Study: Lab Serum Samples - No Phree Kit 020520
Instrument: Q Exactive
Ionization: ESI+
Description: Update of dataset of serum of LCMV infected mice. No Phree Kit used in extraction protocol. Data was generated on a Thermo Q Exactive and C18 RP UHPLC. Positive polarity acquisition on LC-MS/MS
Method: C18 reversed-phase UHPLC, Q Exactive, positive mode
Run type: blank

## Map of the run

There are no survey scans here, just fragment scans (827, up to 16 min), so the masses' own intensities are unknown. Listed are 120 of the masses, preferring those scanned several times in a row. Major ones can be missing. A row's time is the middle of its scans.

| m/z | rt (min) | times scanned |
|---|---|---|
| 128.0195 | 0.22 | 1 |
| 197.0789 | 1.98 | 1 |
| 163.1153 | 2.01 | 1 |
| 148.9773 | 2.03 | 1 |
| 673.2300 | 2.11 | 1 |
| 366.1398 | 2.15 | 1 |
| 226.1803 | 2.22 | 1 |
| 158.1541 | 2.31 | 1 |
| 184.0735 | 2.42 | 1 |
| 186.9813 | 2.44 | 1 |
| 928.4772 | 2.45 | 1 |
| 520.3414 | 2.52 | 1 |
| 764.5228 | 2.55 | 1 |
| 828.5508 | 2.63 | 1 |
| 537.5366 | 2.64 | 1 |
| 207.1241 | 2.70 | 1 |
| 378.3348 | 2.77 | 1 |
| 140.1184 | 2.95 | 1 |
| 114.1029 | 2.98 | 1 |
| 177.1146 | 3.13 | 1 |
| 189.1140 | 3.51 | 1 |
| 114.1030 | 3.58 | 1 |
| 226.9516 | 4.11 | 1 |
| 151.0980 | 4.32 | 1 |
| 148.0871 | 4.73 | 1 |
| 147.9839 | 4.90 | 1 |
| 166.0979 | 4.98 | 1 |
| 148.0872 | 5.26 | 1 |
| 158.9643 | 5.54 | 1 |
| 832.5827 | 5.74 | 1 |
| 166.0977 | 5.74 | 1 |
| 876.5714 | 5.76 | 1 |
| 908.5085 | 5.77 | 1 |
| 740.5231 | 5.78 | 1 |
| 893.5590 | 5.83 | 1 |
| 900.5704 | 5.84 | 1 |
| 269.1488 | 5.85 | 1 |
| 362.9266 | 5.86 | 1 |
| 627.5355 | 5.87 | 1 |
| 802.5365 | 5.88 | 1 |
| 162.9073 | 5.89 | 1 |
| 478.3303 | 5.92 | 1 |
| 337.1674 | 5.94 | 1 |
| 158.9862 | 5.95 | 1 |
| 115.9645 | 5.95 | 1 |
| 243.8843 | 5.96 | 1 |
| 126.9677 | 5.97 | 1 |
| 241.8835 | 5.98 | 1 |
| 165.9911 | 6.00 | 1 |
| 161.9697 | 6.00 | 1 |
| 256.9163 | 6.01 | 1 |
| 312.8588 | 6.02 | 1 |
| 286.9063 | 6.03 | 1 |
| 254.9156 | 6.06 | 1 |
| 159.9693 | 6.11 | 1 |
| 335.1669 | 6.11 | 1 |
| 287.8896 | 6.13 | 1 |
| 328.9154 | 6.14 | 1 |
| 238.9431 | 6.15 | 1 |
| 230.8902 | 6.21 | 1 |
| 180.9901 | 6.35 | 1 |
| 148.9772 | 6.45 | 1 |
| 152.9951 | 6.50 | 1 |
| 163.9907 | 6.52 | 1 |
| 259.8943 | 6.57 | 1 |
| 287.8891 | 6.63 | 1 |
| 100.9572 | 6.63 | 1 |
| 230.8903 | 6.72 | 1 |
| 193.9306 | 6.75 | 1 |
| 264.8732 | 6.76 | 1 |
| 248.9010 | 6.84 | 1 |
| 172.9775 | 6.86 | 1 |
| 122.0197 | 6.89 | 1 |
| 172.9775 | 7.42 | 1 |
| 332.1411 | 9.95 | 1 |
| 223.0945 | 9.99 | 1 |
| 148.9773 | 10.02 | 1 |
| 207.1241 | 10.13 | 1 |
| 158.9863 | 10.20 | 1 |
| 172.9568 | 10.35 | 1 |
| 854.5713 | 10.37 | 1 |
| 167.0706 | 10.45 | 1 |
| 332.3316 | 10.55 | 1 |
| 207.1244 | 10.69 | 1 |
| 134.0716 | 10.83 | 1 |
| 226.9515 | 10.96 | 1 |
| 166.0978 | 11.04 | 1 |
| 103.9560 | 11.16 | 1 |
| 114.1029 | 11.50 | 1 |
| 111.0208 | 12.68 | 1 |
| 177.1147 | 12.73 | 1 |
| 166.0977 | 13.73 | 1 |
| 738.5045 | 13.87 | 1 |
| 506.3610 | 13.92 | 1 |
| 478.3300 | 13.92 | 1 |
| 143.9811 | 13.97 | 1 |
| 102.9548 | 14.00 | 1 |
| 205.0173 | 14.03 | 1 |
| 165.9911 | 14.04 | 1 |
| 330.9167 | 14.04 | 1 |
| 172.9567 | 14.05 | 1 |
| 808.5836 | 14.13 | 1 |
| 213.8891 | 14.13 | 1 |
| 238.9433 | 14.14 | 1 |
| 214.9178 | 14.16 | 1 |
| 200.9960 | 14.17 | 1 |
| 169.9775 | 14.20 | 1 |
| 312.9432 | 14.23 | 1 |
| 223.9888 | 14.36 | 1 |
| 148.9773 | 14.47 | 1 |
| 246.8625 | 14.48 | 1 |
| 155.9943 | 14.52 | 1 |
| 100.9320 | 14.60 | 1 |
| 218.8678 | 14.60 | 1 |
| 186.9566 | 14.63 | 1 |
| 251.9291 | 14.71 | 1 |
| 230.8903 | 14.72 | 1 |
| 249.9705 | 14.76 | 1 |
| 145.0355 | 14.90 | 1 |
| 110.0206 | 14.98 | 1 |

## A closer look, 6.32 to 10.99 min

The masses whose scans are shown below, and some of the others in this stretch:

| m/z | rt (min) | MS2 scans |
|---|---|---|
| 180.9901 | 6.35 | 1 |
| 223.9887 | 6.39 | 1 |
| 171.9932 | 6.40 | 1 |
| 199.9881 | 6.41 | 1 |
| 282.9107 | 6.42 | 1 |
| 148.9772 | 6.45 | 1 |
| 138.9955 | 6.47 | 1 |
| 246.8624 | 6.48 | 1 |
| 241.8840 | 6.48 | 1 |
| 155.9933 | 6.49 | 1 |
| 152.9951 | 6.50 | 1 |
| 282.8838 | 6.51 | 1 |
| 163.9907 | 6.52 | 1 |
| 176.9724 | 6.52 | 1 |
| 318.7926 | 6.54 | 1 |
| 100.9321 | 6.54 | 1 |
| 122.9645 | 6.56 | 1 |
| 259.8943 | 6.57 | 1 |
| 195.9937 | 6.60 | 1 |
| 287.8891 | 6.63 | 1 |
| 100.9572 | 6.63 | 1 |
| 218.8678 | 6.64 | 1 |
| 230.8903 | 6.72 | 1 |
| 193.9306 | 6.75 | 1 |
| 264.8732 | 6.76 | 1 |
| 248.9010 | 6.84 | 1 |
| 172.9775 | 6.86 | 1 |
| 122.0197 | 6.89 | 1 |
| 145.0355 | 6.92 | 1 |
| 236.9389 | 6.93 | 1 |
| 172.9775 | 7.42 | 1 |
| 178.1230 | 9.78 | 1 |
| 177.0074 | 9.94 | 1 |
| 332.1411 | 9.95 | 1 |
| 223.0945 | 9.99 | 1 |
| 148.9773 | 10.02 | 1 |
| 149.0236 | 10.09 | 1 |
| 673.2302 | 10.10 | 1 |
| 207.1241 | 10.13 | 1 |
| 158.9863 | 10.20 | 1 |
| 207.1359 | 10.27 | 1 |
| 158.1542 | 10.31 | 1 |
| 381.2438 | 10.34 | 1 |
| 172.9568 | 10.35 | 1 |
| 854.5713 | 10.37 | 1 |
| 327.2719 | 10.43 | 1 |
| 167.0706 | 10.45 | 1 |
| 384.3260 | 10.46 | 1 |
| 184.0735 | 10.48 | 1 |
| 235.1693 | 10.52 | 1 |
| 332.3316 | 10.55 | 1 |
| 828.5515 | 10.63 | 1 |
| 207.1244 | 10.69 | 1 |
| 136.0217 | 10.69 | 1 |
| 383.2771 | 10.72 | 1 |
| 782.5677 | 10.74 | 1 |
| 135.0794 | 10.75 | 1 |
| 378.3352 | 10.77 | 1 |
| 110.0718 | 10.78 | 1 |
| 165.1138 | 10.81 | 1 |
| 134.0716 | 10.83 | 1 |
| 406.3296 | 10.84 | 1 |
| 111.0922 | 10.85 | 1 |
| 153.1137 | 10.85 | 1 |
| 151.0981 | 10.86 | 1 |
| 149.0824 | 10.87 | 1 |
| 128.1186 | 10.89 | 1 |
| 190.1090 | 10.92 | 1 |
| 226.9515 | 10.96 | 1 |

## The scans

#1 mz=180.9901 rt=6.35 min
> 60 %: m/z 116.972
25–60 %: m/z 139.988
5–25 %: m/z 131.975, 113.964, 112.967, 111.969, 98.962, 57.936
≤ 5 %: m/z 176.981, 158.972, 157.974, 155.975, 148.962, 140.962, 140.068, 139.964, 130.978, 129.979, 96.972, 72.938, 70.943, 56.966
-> Reads as inorganic or metal-containing ion.

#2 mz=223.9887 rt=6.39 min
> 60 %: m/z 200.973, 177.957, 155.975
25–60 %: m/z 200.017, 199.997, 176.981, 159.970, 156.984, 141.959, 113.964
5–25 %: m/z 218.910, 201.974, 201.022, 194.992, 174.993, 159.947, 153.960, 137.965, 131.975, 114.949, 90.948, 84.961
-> Reads as inorganic or metal-containing ion.

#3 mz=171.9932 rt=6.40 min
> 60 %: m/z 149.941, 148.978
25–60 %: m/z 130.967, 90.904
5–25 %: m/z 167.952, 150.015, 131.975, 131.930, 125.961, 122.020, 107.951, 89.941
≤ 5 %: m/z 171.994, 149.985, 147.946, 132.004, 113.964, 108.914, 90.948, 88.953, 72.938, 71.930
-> Reads as inorganic or metal-containing ion.

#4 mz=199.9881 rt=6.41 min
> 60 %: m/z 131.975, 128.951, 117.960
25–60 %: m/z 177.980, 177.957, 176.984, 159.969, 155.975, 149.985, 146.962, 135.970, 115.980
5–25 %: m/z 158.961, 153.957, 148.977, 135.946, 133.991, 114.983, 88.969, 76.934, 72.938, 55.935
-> Reads as inorganic or metal-containing ion.

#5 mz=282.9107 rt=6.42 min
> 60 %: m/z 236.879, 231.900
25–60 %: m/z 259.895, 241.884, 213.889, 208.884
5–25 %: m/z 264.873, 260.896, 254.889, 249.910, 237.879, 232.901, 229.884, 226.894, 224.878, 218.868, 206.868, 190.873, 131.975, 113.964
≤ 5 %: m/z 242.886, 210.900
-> Reads as inorganic or metal-containing ion.

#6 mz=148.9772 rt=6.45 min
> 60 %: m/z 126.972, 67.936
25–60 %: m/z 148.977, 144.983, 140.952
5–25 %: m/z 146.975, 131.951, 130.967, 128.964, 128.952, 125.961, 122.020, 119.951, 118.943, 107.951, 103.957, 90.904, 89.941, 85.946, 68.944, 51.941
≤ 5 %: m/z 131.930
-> Reads as inorganic or metal-containing ion.

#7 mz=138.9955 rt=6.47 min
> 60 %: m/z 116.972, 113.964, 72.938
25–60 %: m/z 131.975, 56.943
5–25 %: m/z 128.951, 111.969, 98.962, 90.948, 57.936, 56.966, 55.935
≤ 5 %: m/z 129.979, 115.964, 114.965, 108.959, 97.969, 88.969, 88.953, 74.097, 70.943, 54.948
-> Reads as inorganic or metal-containing ion.

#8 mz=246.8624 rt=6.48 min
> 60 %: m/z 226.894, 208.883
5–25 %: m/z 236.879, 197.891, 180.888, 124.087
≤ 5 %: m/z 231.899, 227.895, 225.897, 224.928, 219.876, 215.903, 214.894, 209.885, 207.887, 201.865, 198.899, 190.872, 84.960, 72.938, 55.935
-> Reads as inorganic or metal-containing ion.

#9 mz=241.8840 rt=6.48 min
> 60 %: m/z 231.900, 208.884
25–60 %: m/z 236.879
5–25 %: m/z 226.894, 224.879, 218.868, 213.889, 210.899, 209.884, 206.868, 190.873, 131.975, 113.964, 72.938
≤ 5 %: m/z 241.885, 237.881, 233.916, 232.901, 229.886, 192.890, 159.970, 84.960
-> Reads as inorganic or metal-containing ion.

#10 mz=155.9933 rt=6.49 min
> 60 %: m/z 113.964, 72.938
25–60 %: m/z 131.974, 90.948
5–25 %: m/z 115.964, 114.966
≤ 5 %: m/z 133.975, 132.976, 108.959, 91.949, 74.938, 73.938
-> Reads as inorganic or metal-containing ion.

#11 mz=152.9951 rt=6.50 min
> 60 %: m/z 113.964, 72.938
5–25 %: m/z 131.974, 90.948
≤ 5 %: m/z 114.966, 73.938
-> Reads as inorganic or metal-containing ion.

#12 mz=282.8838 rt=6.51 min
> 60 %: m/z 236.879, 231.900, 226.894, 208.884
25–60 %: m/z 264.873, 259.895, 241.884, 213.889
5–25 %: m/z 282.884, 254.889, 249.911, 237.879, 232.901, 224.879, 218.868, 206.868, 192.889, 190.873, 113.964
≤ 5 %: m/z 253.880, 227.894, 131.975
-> Reads as inorganic or metal-containing ion.

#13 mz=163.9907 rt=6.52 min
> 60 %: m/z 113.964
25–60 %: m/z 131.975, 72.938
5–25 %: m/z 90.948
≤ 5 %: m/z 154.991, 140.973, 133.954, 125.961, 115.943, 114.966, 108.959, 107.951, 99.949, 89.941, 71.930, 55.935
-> Reads as inorganic or metal-containing ion.

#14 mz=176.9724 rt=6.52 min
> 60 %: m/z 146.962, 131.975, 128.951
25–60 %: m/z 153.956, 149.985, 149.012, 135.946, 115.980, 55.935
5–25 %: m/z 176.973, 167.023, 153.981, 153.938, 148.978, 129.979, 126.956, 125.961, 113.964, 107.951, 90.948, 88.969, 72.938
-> Reads as inorganic or metal-containing ion.

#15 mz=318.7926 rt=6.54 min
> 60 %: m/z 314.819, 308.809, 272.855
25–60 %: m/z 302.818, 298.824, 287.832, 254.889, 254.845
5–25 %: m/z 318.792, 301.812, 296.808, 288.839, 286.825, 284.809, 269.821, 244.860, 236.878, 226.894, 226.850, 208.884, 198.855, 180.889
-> Reads as inorganic or metal-containing ion.

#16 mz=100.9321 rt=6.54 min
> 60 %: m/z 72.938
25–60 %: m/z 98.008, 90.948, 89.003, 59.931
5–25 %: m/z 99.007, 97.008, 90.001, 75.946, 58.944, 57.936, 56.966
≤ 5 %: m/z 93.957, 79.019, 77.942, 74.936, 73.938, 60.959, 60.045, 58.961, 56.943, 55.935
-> Probably not a sample metabolite as such: iron adduct ion, FeCHO2+.

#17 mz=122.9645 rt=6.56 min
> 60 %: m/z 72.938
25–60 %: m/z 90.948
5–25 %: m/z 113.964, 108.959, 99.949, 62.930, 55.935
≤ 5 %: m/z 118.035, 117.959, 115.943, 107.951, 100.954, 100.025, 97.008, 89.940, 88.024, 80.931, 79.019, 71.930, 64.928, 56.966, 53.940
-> Reads as inorganic or metal-containing ion.

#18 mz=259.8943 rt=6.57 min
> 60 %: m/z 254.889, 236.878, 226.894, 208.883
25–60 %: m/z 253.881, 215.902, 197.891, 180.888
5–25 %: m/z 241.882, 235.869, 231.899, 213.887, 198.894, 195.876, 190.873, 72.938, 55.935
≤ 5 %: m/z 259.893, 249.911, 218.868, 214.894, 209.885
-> Reads as inorganic or metal-containing ion.

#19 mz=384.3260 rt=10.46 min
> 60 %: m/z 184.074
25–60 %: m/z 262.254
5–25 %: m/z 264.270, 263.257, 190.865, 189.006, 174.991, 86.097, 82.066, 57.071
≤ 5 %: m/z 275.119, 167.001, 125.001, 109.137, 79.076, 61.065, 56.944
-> By mass alone: 86.097 C5H12N+, 82.066 C5H8N+.

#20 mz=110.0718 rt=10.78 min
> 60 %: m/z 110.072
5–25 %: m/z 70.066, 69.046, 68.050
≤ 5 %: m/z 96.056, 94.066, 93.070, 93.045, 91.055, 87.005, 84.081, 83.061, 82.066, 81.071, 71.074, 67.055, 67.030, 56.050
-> The ion is C5H8N3+.
Annotated peaks:
  m/z 110.072 C5H8N3+ (precursor)
  m/z 96.056 C4H6N3+
  m/z 93.045 C5H5N2+
  m/z 83.061 C4H7N2+
  m/z 70.066 C4H8N+
  m/z 69.046 C3H5N2+
  m/z 68.050 C4H6N+
  m/z 56.050 C3H6N+

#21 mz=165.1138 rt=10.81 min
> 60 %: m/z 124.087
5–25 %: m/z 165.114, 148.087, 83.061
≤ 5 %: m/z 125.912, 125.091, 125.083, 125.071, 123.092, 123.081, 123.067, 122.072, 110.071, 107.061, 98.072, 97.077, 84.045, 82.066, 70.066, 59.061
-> The ion is C8H13N4+.
Annotated peaks:
  m/z 165.114 C8H13N4+ (precursor)
  m/z 148.087 C8H10N3+
  m/z 124.087 C6H10N3+
  m/z 83.061 C4H7N2+

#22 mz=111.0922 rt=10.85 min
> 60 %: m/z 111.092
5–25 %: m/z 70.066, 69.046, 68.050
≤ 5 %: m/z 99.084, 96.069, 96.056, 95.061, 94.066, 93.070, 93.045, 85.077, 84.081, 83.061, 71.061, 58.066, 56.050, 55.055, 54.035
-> The ion is C6H11N2+.
Annotated peaks:
  m/z 111.092 C6H11N2+ (precursor)
  m/z 95.061 C5H7N2+
  m/z 94.066 C6H8N+
  m/z 85.077 C4H9N2+
  m/z 84.081 C5H10N+
  m/z 83.061 C4H7N2+
  m/z 71.061 C3H7N2+
  m/z 70.066 C4H8N+
  m/z 69.046 C3H5N2+
  m/z 68.050 C4H6N+
  m/z 56.050 C3H6N+
  m/z 55.055 C4H7+

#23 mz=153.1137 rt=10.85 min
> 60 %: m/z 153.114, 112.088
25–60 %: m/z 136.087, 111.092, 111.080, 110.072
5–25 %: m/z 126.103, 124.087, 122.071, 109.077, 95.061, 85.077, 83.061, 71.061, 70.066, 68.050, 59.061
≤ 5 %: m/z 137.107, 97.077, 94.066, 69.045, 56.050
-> The ion is C7H13N4+.
Annotated peaks:
  m/z 153.114 C7H13N4+ (precursor)
  m/z 136.087 C7H10N3+
  m/z 126.103 C6H12N3+
  m/z 124.087 C6H10N3+
  m/z 122.071 C6H8N3+
  m/z 112.088 C5H10N3+
  m/z 111.092 C6H11N2+
  m/z 110.072 C5H8N3+
  m/z 109.077 C6H9N2+
  m/z 97.077 C5H9N2+
  m/z 95.061 C5H7N2+
  m/z 94.066 C6H8N+
  m/z 85.077 C4H9N2+
  m/z 83.061 C4H7N2+
  m/z 71.061 C3H7N2+
  m/z 70.066 C4H8N+
  m/z 69.045 C3H5N2+
  m/z 68.050 C4H6N+
  m/z 59.061 C2H7N2+
  m/z 56.050 C3H6N+

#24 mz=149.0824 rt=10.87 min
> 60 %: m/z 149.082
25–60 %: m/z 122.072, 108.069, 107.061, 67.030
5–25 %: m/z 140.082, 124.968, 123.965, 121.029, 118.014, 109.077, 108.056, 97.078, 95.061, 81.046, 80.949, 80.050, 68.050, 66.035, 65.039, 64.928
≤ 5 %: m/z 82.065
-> The ion is C7H9N4+.
Annotated peaks:
  m/z 149.082 C7H9N4+ (precursor)
  m/z 122.072 C6H8N3+
  m/z 109.077 C6H9N2+
  m/z 108.069 C6H8N2+•
  m/z 108.056 C5H6N3+
  m/z 107.061 C6H7N2+
  m/z 95.061 C5H7N2+
  m/z 82.065 C5H8N+
  m/z 81.046 C4H5N2+
  m/z 80.050 C5H6N+
  m/z 68.050 C4H6N+
  m/z 67.030 C3H3N2+
  m/z 66.035 C4H4N+
  m/z 65.039 C5H5+

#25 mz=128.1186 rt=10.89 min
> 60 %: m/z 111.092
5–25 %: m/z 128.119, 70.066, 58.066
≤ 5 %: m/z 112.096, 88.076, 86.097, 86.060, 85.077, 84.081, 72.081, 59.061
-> The ion is C6H14N3+.
Chance of each structure for C6H13N3 [M+H]+:
  (2-methyl-1,4,5,6-tetrahydropyrimidin-6-yl)methanamine, CC1=NCCC(CN)N1, p=0.06
  3-(3-aminopropylamino)propanenitrile, N#CCCNCCCN, p=0.06
  something else, p=0.88
Annotated peaks:
  m/z 128.119 C6H14N3+ (precursor)
  m/z 111.092 C6H11N2+
  m/z 70.066 C4H8N+
  m/z 59.061 C2H7N2+
  m/z 58.066 C3H8N+

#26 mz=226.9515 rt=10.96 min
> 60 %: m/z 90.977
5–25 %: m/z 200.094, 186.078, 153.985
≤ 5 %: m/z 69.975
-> Reads as salt cluster ion.

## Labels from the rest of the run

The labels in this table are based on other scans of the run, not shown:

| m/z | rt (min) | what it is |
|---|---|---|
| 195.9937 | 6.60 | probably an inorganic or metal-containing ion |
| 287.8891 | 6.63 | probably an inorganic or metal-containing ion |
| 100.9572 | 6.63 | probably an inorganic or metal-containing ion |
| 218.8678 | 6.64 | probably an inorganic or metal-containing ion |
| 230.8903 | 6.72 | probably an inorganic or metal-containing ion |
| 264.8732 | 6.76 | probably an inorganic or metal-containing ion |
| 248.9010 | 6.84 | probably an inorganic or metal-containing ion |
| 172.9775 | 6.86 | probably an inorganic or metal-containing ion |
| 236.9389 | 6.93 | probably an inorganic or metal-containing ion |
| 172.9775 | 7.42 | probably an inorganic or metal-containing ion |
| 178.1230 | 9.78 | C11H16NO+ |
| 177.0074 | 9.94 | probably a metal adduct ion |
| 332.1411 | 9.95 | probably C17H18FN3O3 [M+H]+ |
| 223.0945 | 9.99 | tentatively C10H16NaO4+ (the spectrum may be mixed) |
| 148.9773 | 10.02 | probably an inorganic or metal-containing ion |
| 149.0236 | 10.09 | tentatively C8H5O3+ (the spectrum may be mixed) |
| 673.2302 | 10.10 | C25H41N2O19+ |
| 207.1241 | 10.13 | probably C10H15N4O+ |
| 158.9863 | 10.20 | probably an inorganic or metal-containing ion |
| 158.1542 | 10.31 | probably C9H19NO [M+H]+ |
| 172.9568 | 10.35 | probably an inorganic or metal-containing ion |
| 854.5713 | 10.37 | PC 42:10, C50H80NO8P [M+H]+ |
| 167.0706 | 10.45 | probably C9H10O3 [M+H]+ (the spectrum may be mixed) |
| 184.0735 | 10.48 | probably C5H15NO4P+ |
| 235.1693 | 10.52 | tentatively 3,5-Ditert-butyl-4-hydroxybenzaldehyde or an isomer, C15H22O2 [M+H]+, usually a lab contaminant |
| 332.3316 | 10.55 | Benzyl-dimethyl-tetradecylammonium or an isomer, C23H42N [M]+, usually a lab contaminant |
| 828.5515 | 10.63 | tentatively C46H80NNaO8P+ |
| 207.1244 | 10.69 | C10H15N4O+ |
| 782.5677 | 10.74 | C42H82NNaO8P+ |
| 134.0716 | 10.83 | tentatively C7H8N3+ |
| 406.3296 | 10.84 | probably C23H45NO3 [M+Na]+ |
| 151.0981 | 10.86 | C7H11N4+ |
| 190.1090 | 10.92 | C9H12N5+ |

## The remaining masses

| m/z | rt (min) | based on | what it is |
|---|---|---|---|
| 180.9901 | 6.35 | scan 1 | probably an inorganic or metal-containing ion |
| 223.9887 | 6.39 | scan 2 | probably an inorganic or metal-containing ion |
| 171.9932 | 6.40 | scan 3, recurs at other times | probably an inorganic or metal-containing ion (perhaps background, or a peak's tail) |
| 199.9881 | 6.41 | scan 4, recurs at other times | probably an inorganic or metal-containing ion (perhaps background, or a peak's tail) |
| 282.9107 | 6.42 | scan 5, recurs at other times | probably an inorganic or metal-containing ion (perhaps background, or a peak's tail) |
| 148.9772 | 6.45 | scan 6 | probably an inorganic or metal-containing ion |
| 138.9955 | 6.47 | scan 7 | probably an inorganic or metal-containing ion |
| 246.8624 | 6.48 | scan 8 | probably an inorganic or metal-containing ion |
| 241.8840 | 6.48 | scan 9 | probably an inorganic or metal-containing ion |
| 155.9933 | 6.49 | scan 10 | probably an inorganic or metal-containing ion |
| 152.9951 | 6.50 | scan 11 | probably an inorganic or metal-containing ion |
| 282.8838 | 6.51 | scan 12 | probably an inorganic or metal-containing ion |
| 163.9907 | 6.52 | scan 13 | probably an inorganic or metal-containing ion |
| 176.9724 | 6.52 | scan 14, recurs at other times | probably an inorganic or metal-containing ion (perhaps background, or a peak's tail) |
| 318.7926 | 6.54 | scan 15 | probably an inorganic or metal-containing ion |
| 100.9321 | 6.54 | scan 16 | probably an iron adduct ion |
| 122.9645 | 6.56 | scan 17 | probably an inorganic or metal-containing ion |
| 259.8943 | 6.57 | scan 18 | probably an inorganic or metal-containing ion |
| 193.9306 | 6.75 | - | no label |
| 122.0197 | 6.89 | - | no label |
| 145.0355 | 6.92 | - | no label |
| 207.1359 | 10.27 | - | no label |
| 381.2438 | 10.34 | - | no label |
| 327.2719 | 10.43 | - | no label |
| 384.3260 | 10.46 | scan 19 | no label |
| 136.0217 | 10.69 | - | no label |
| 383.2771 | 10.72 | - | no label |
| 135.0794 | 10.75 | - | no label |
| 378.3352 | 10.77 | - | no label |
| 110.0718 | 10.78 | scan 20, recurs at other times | C5H8N3+ (perhaps background, or a peak's tail) |
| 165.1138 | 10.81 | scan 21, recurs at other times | C8H13N4+ (perhaps background, or a peak's tail) |
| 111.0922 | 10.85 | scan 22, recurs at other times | C6H11N2+ (perhaps background, or a peak's tail) |
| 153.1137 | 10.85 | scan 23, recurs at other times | C7H13N4+ (perhaps background, or a peak's tail) |
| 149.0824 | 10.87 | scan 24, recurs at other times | C7H9N4+ (perhaps background, or a peak's tail) |
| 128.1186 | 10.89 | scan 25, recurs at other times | C6H14N3+ (perhaps background, or a peak's tail) |
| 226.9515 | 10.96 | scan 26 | probably a salt cluster ion |